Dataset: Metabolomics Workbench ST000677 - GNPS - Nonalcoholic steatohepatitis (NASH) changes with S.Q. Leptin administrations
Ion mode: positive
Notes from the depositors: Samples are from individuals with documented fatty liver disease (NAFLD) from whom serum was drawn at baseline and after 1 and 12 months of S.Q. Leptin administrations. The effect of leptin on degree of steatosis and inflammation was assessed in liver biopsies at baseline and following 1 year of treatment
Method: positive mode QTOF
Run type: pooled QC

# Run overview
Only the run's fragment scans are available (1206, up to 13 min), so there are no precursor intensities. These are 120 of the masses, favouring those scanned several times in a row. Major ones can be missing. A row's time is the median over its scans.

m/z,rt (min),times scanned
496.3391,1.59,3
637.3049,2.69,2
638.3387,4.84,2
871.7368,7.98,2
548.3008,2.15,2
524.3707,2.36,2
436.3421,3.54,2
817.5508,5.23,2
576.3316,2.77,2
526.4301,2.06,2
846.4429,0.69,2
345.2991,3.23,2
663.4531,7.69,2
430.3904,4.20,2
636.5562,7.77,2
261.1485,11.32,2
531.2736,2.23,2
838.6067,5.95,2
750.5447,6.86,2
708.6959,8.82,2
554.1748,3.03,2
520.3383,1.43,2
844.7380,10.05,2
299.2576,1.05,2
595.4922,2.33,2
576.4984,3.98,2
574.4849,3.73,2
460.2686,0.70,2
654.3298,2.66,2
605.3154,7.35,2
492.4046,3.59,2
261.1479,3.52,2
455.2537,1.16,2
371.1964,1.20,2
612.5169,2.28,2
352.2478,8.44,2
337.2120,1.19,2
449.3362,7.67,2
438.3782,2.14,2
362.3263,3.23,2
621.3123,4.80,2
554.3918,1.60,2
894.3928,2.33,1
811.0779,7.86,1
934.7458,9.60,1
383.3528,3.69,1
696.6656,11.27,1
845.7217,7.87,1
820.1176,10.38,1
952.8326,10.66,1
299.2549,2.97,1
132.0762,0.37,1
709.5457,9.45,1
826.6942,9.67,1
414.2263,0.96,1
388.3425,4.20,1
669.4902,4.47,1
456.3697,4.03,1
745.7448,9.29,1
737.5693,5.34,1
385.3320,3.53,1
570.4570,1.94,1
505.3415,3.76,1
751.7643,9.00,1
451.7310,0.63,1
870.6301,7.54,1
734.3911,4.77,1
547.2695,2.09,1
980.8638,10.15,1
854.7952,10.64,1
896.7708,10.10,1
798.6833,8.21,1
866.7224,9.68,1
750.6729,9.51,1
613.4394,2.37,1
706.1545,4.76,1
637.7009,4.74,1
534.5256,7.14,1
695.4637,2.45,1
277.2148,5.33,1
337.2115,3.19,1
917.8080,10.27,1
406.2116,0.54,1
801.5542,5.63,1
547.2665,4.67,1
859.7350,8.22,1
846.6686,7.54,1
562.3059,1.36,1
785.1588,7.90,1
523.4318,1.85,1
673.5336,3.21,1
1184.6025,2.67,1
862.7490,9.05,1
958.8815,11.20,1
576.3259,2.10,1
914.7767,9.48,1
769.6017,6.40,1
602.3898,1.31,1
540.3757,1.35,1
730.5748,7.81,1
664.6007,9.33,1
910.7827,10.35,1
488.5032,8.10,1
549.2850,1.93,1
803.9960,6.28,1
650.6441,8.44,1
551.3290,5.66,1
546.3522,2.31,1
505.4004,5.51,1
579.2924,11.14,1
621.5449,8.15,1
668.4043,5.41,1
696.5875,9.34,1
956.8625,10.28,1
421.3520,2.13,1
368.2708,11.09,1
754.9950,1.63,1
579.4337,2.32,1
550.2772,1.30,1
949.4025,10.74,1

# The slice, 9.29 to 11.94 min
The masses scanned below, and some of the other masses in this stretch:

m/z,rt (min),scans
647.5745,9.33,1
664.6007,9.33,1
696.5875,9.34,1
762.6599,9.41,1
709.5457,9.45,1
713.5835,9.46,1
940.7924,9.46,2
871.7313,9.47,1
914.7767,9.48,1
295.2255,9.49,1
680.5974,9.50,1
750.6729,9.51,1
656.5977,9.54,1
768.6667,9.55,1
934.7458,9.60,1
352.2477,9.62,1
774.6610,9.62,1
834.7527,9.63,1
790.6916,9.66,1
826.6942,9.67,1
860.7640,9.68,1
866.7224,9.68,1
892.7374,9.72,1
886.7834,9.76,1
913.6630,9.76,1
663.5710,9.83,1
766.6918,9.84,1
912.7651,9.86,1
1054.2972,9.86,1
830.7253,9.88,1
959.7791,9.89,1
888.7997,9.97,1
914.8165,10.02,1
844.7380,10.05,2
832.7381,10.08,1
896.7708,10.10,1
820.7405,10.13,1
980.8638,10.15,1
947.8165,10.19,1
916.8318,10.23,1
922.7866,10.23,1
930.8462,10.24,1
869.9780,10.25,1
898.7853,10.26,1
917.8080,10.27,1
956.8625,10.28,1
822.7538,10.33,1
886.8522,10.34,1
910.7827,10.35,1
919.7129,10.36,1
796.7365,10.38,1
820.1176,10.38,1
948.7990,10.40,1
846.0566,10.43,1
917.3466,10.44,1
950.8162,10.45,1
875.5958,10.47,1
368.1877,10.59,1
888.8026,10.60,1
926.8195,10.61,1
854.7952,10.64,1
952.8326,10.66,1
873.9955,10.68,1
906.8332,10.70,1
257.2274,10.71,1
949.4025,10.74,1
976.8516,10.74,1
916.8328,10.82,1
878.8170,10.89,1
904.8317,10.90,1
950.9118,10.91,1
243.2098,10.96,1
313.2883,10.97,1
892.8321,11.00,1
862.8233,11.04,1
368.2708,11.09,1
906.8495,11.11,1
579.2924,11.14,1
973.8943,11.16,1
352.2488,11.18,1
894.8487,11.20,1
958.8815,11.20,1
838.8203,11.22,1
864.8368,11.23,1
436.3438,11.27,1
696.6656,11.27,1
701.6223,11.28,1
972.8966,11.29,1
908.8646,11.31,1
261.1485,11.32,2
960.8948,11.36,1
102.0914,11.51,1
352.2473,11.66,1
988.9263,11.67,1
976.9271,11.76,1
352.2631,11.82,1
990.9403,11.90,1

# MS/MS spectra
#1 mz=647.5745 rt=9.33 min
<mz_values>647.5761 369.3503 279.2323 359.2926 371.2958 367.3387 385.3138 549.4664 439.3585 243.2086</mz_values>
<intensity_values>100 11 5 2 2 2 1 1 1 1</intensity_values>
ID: A weak lead: CE 18:3, C45H74O2, [M+H]+. (p = 0.52).
Assigned peaks: 647.5761 precursor; 549.4664 C38H61O2+ loss of C7H14; 439.3585 C30H47O2+; 371.2958 C25H39O2+; 369.3503 C27H45+; 359.2926 C24H39O2+; 279.2323 C18H31O2+

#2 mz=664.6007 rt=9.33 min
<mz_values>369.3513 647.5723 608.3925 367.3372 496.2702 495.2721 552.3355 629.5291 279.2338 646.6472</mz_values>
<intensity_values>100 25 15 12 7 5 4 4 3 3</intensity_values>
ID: Elutes with scan 1, and together they fit one molecule, C45H74O2, as [M+H]+ there and [M+NH4]+ here. CE 18:3, C45H74O2, [M+NH4]+; cholesteryl ester by its class-specific fragments. The chain is known only by its carbons and double bonds.
Assigned peaks: 647.5723 C45H75O2+ loss of NH3; 369.3513 C27H45+; 367.3372 C27H43+

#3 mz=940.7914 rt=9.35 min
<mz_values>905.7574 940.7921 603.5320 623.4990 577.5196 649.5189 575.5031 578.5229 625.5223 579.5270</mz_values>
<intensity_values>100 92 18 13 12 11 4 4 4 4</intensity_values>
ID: Ion formula probably C59H106NO7+.
Assigned peaks: 940.7921 precursor; 905.7574 C59H101O6+ loss of H2O + NH3; 603.5320 C39H71O4+; 577.5196 C37H69O4+; 575.5031 C37H67O4+

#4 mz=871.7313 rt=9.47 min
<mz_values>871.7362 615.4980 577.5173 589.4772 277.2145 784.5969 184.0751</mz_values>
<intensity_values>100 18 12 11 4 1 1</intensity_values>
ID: Ion formula probably C55H99O7+.
Assigned peaks: 871.7362 precursor; 615.4980 C39H67O5+; 577.5173 C37H69O4+; 277.2145 C18H29O2+

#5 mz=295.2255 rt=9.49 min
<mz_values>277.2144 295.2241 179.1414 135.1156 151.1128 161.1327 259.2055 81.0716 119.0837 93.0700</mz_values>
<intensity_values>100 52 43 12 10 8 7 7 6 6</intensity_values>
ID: Neutral losses: H2O to 277.2144. Low-mass fragments fit 161.1327 C12H17+, 93.0700 C7H9+. No confident formula. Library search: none.

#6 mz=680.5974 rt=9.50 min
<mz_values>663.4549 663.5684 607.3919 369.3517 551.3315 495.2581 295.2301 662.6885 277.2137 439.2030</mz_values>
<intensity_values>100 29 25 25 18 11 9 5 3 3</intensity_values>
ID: Ion formula probably C45H78NO3+. Another ion of the same compound would help confirm this.

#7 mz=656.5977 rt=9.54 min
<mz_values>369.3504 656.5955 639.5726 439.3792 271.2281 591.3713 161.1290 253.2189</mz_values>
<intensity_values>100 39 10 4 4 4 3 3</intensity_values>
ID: Ion C43H78NO3+, likely [M+NH4]+ of C43H74O3; structure open. (p = 0.76).
Assigned peaks: 656.5955 precursor; 639.5726 C43H75O3+ loss of NH3; 369.3504 C27H45+; 271.2281 C16H31O3+

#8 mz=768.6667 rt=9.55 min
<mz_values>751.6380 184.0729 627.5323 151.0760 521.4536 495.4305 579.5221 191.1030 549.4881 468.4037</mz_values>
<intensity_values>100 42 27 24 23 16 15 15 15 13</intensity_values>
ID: Neutral losses: NH3 to 751.6380. Low-mass fragments fit 151.0760 C9H11O2+. No confident formula. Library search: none.

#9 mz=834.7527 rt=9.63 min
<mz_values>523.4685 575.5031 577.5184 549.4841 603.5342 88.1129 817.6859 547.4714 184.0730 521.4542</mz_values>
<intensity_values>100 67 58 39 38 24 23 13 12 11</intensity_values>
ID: Ion formula probably C52H100NO6+. This scan alone may not settle the call. (p = 0.90).
Assigned peaks: 603.5342 C39H71O4+; 577.5184 C37H69O4+; 575.5031 C37H67O4+; 547.4714 C35H63O4+; 521.4542 C33H61O4+

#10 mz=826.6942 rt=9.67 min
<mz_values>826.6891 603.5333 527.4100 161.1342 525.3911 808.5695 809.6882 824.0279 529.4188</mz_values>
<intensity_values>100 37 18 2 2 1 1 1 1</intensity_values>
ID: Ion formula probably C52H92NO6+.
Assigned peaks: 826.6891 precursor; 603.5333 C39H71O4+; 527.4100 C34H55O4+; 525.3911 C34H53O4+

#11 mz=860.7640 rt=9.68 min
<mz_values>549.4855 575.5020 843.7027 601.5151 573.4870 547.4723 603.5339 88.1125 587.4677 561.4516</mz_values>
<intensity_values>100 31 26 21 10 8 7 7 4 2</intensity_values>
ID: Ion C54H102NO6+, likely [M+NH4]+ of C54H98O6; structure open. This scan alone may not settle the call. (p = 0.81).
Assigned peaks: 603.5339 C39H71O4+; 575.5020 C37H67O4+; 573.4870 C37H65O4+; 549.4855 C35H65O4+; 547.4723 C35H63O4+

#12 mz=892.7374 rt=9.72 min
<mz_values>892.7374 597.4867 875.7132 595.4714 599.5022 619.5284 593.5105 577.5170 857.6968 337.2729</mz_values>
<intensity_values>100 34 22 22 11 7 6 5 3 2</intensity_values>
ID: triacylglycerol; TG 54:8; C57H94O6; [M+NH4]+.
Assigned peaks: 892.7374 precursor; 875.7132 C57H95O6+ loss of NH3; 857.6968 C57H93O5+ loss of H2O + NH3; 619.5284 C39H71O5+; 599.5022 C39H67O4+; 597.4867 C39H65O4+; 595.4714 C39H63O4+; 593.5105 C37H69O5+; 577.5170 C37H69O4+; 337.2729 C21H37O3+

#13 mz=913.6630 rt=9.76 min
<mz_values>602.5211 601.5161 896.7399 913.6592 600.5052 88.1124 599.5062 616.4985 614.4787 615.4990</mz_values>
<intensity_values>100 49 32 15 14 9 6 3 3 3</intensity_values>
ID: Appears at about the same time as scan 12, and together they fit one molecule, C57H94O6, as [M+NH4]+ there and [M+K]+ here. So this ion is probably C57H94KO6+.
Assigned peaks: 913.6592 precursor; 602.5211 C41H71K+•; 601.5161 C39H69O4+; 600.5052 C41H69K+•; 599.5062 C39H67O4+

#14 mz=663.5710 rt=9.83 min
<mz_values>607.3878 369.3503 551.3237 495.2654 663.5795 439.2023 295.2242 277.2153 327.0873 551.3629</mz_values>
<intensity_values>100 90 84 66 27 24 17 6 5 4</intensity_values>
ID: Ion C45H75O3+, likely [M+H]+ of C45H74O3; structure open.

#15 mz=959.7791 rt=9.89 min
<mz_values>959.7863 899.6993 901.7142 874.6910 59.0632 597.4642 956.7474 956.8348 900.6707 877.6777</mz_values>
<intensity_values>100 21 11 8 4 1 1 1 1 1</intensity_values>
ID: Ion formula probably C61H103N2O6+. Another ion of the same compound would help confirm this. (p = 0.64).
Assigned peaks: 959.7863 precursor; 901.7142 C58H95NO6+•; 899.6993 C58H93NO6+•; 874.6910 C56H92NO6+ loss of C5H11N

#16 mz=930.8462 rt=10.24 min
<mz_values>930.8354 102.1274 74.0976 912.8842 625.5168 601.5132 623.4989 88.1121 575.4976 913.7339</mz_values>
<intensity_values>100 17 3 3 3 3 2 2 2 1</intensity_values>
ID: Low-mass fragments fit 102.1274 C6H16N+, 88.1121 C5H14N+. No confident formula. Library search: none.

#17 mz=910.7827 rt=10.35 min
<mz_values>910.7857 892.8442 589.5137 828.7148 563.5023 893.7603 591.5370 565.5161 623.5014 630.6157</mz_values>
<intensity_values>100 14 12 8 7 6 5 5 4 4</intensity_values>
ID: Composition C58H104NO6+; not identified further. (p = 0.99).
Assigned peaks: 910.7857 precursor; 893.7603 C58H101O6+ loss of NH3; 630.6157 C42H80NO2+; 623.5014 C41H67O4+; 565.5161 C36H69O4+; 563.5023 C36H67O4+

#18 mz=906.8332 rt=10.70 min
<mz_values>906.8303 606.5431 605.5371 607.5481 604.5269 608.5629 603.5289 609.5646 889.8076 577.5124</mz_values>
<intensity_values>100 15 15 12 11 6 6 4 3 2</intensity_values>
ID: Neutral losses: NH3 to 889.8076. No confident formula. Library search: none. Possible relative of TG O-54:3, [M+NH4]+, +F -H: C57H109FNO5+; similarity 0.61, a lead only.

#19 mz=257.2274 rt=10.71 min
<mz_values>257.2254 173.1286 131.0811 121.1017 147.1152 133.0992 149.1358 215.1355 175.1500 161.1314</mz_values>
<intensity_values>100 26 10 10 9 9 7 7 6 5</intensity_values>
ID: Ion formula probably C19H29+. This spectrum alone may not be enough to confirm it.

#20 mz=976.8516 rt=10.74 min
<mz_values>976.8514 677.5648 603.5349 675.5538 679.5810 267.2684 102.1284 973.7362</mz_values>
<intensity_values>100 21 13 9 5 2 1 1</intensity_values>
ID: Ion formula probably C60H114NO8+.

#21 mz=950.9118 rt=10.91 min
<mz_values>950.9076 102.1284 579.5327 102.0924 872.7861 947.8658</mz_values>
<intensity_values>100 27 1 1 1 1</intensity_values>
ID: Ion formula probably C60H120NO6+. (p = 0.77)

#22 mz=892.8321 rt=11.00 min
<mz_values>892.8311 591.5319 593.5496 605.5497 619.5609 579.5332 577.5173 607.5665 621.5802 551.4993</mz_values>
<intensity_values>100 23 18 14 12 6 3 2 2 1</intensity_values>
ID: triacylglycerol; TG 53:1; C56H106O6; [M+NH4]+.
Assigned peaks: 892.8311 precursor; 621.5802 C40H77O4+; 607.5665 C39H75O4+; 605.5497 C39H73O4+; 593.5496 C38H73O4+; 591.5319 C38H71O4+; 579.5332 C37H71O4+; 577.5173 C37H69O4+

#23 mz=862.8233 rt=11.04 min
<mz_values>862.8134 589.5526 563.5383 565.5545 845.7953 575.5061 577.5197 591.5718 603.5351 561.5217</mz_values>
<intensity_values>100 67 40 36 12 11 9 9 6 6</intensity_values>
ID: [M+NH4]+ of C55H104O5. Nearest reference: TG O-52:2; the fit is partial.
Assigned peaks: 862.8134 precursor; 845.7953 C55H105O5+ loss of NH3; 589.5526 C39H73O3+; 565.5545 C37H73O3+; 563.5383 C37H71O3+; 561.5217 C37H69O3+

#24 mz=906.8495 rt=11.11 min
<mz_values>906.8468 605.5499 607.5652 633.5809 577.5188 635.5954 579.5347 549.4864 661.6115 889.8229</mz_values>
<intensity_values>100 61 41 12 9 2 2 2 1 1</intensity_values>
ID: Lipid: TG 54:1 (C57H108O6, [M+NH4]+).
Assigned peaks: 906.8468 precursor; 633.5809 C41H77O4+; 607.5652 C39H75O4+; 605.5499 C39H73O4+; 577.5188 C37H69O4+

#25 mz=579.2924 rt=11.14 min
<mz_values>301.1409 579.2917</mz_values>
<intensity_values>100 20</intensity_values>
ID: Ion formula probably C32H44NaO8+. This scan alone may not settle the call. (p = 0.80).
Assigned peaks: 579.2917 precursor; 301.1409 C16H22NaO4+

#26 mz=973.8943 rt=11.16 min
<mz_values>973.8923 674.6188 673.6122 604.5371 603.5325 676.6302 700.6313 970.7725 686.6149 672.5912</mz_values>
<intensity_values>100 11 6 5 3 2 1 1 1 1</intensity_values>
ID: Ion formula probably C61H117N2O6+. Another ion of the same compound would help confirm this. (p = 0.67).
Assigned peaks: 973.8923 precursor; 672.5912 C43H78NO4+

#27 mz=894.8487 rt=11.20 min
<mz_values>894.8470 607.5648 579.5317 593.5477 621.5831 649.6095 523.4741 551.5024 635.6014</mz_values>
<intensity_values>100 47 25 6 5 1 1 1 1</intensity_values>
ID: Lipid: TG 53:0 (C56H108O6, [M+NH4]+).
Assigned peaks: 894.8470 precursor; 621.5831 C40H77O4+; 607.5648 C39H75O4+; 593.5477 C38H73O4+; 579.5317 C37H71O4+

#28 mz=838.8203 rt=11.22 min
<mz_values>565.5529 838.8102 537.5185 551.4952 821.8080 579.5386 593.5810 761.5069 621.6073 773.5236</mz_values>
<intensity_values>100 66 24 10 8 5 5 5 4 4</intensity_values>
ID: No confident formula. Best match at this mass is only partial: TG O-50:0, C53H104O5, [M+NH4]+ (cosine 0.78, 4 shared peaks).

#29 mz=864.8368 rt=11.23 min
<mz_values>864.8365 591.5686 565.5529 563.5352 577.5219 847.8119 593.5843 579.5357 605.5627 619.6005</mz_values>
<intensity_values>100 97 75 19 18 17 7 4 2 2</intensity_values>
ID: Ion formula probably C55H110NO5+.
Assigned peaks: 864.8365 precursor; 847.8119 C55H107O5+ loss of NH3; 593.5843 C39H77O3+; 591.5686 C39H75O3+; 565.5529 C37H73O3+

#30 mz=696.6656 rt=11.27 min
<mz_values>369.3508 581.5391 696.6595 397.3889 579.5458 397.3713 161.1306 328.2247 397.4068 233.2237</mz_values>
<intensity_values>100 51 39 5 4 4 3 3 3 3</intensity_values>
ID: Fragments are those of a cholesteryl ester. Mass fits CE 20:1, C47H82O2, as [M+NH4]+.
Assigned peaks: 696.6595 precursor; 369.3508 C27H45+

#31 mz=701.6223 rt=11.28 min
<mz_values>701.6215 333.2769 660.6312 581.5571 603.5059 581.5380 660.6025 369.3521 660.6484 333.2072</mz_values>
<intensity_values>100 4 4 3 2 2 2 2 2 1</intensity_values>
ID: Comes out with scan 30, and together they fit one molecule, C47H82O2, as [M+NH4]+ there and [M+Na]+ here. From this scan alone: A weak lead: CE 22:4, C49H80O2, [M+H]+.

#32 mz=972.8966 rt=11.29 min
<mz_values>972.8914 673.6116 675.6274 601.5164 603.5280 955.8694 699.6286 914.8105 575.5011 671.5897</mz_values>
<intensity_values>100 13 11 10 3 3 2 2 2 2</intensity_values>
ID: Lipid: TG 59:3 (C62H114O6, [M+NH4]+). Only the total of carbons and double bonds is known.
Assigned peaks: 972.8914 precursor; 955.8694 C62H115O6+ loss of NH3; 699.6286 C46H83O4+; 675.6274 C44H83O4+; 673.6116 C44H81O4+; 601.5164 C39H69O4+; 575.5011 C37H67O4+

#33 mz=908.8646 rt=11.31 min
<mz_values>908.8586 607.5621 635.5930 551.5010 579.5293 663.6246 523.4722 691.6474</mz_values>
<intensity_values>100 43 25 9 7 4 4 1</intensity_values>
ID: Lipid: TG 54:0 (C57H110O6, [M+NH4]+).
Assigned peaks: 908.8586 precursor; 663.6246 C43H83O4+; 607.5621 C39H75O4+; 551.5010 C35H67O4+; 523.4722 C33H63O4+

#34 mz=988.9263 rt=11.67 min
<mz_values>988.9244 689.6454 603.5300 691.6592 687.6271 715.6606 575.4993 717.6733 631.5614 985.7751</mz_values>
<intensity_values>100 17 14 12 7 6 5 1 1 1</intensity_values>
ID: Level 3: TG 60:2 | C63H118O6 | [M+NH4]+.
Assigned peaks: 988.9244 precursor; 717.6733 C47H89O4+; 715.6606 C47H87O4+; 691.6592 C45H87O4+; 689.6454 C45H85O4+; 687.6271 C45H83O4+

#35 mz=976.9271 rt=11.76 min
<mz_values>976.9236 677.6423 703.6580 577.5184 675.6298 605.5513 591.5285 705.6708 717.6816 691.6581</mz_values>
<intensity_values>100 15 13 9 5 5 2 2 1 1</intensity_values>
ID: Lipid: TG 59:1 (C62H118O6, [M+NH4]+).
Assigned peaks: 976.9236 precursor; 703.6580 C46H87O4+; 691.6581 C45H87O4+; 677.6423 C44H85O4+; 675.6298 C44H83O4+; 605.5513 C39H73O4+; 577.5184 C37H69O4+

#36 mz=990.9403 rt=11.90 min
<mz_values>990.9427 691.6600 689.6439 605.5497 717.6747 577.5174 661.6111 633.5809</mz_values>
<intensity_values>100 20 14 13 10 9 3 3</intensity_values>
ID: Level 3: TG 60:1 | C63H120O6 | [M+NH4]+.
Assigned peaks: 990.9427 precursor; 717.6747 C47H89O4+; 691.6600 C45H87O4+; 689.6439 C45H85O4+; 661.6111 C43H81O4+; 633.5809 C41H77O4+; 605.5497 C39H73O4+; 577.5174 C37H69O4+

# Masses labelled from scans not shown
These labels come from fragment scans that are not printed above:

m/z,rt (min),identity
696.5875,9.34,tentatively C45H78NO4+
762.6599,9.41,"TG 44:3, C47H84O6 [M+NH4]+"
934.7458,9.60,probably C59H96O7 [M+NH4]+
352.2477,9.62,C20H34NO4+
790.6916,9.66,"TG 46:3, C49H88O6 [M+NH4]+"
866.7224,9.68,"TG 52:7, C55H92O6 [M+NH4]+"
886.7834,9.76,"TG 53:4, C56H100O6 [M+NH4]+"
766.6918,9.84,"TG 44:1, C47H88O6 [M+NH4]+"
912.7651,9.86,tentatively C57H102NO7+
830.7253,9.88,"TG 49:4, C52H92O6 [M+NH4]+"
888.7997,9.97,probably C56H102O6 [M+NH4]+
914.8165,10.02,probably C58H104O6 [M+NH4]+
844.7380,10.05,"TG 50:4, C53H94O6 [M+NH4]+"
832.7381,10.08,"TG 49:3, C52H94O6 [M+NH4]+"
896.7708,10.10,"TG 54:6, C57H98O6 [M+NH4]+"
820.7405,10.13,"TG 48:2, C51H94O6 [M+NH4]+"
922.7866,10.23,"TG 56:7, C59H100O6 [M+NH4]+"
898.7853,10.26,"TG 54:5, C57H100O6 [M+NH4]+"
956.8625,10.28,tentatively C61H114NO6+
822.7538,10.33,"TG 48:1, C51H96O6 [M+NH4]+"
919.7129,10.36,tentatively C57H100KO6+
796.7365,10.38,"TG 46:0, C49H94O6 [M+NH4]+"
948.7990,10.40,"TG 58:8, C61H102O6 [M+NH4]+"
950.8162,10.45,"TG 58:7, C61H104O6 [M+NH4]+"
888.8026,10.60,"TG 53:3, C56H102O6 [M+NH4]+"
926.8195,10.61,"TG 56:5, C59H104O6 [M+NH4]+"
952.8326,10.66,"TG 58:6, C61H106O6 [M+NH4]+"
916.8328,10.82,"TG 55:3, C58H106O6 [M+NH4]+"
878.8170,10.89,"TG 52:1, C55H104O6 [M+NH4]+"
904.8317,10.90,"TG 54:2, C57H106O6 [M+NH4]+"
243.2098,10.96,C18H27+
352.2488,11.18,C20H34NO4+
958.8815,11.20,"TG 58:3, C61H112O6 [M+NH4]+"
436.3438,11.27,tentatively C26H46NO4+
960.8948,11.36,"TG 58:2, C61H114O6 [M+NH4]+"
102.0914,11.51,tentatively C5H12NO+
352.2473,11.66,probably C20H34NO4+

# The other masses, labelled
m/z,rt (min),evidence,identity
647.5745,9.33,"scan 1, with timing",probably [M+H]+ of the molecule that gives 664.6007 (CE 18:3)
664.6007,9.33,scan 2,"CE 18:3, C45H74O2 [M+NH4]+"
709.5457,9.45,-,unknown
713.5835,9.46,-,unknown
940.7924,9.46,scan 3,tentatively C59H106NO7+
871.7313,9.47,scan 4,tentatively C55H99O7+
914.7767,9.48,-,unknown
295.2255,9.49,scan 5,unknown
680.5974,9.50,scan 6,tentatively C45H78NO3+
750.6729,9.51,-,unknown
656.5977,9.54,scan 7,probably C43H74O3 [M+NH4]+
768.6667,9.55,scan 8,unknown
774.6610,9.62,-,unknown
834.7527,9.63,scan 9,tentatively C52H100NO6+
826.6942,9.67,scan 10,tentatively C52H92NO6+
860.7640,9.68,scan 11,probably C54H98O6 [M+NH4]+
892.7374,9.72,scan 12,"TG 54:8, C57H94O6 [M+NH4]+"
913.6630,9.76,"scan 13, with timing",probably [M+K]+ of the molecule that gives 892.7374 (TG 54:8)
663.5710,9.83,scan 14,probably C45H74O3 [M+H]+
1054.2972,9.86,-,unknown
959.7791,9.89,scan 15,tentatively C61H103N2O6+
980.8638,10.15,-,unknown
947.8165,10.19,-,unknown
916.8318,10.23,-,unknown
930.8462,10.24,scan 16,unknown
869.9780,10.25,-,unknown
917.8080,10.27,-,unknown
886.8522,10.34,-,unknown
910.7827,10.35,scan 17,C58H104NO6+
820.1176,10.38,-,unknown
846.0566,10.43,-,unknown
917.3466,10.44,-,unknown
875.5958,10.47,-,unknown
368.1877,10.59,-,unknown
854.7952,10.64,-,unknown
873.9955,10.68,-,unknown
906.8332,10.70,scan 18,unknown
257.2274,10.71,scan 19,tentatively C19H29+
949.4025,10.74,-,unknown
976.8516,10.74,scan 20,tentatively C60H114NO8+
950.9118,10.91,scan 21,tentatively C60H120NO6+
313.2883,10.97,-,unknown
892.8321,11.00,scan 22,"TG 53:1, C56H106O6 [M+NH4]+"
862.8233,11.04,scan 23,"tentatively TG O-52:2 or an isomer, C55H104O5 [M+NH4]+"
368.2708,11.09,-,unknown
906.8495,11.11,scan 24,"TG 54:1, C57H108O6 [M+NH4]+"
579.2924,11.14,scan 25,tentatively C32H44NaO8+
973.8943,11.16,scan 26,tentatively C61H117N2O6+
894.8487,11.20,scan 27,"TG 53:0, C56H108O6 [M+NH4]+"
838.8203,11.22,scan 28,unknown
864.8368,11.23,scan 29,tentatively C55H110NO5+
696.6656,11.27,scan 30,"CE 20:1, C47H82O2 [M+NH4]+"
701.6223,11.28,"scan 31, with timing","tentatively CE 22:4, C49H80O2 [M+H]+, though it may just be [M+Na]+ of the molecule that gives 696.6656 (CE 20:1)"
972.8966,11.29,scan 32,"TG 59:3, C62H114O6 [M+NH4]+"
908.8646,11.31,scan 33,"TG 54:0, C57H110O6 [M+NH4]+"
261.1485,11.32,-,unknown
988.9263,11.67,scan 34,"TG 60:2, C63H118O6 [M+NH4]+"
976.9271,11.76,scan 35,"TG 59:1, C62H118O6 [M+NH4]+"
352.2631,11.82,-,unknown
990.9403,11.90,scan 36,"TG 60:1, C63H120O6 [M+NH4]+"

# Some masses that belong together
- At 9.33 min, 2 masses probably come from one molecule, CE 18:3 (C45H74O2): 664.6007 [M+NH4]+ and 647.5745 [M+H]+.
- At 9.72 min, 2 masses probably come from one molecule, TG 54:8 (C57H94O6): 892.7374 [M+NH4]+ and 913.6630 [M+K]+.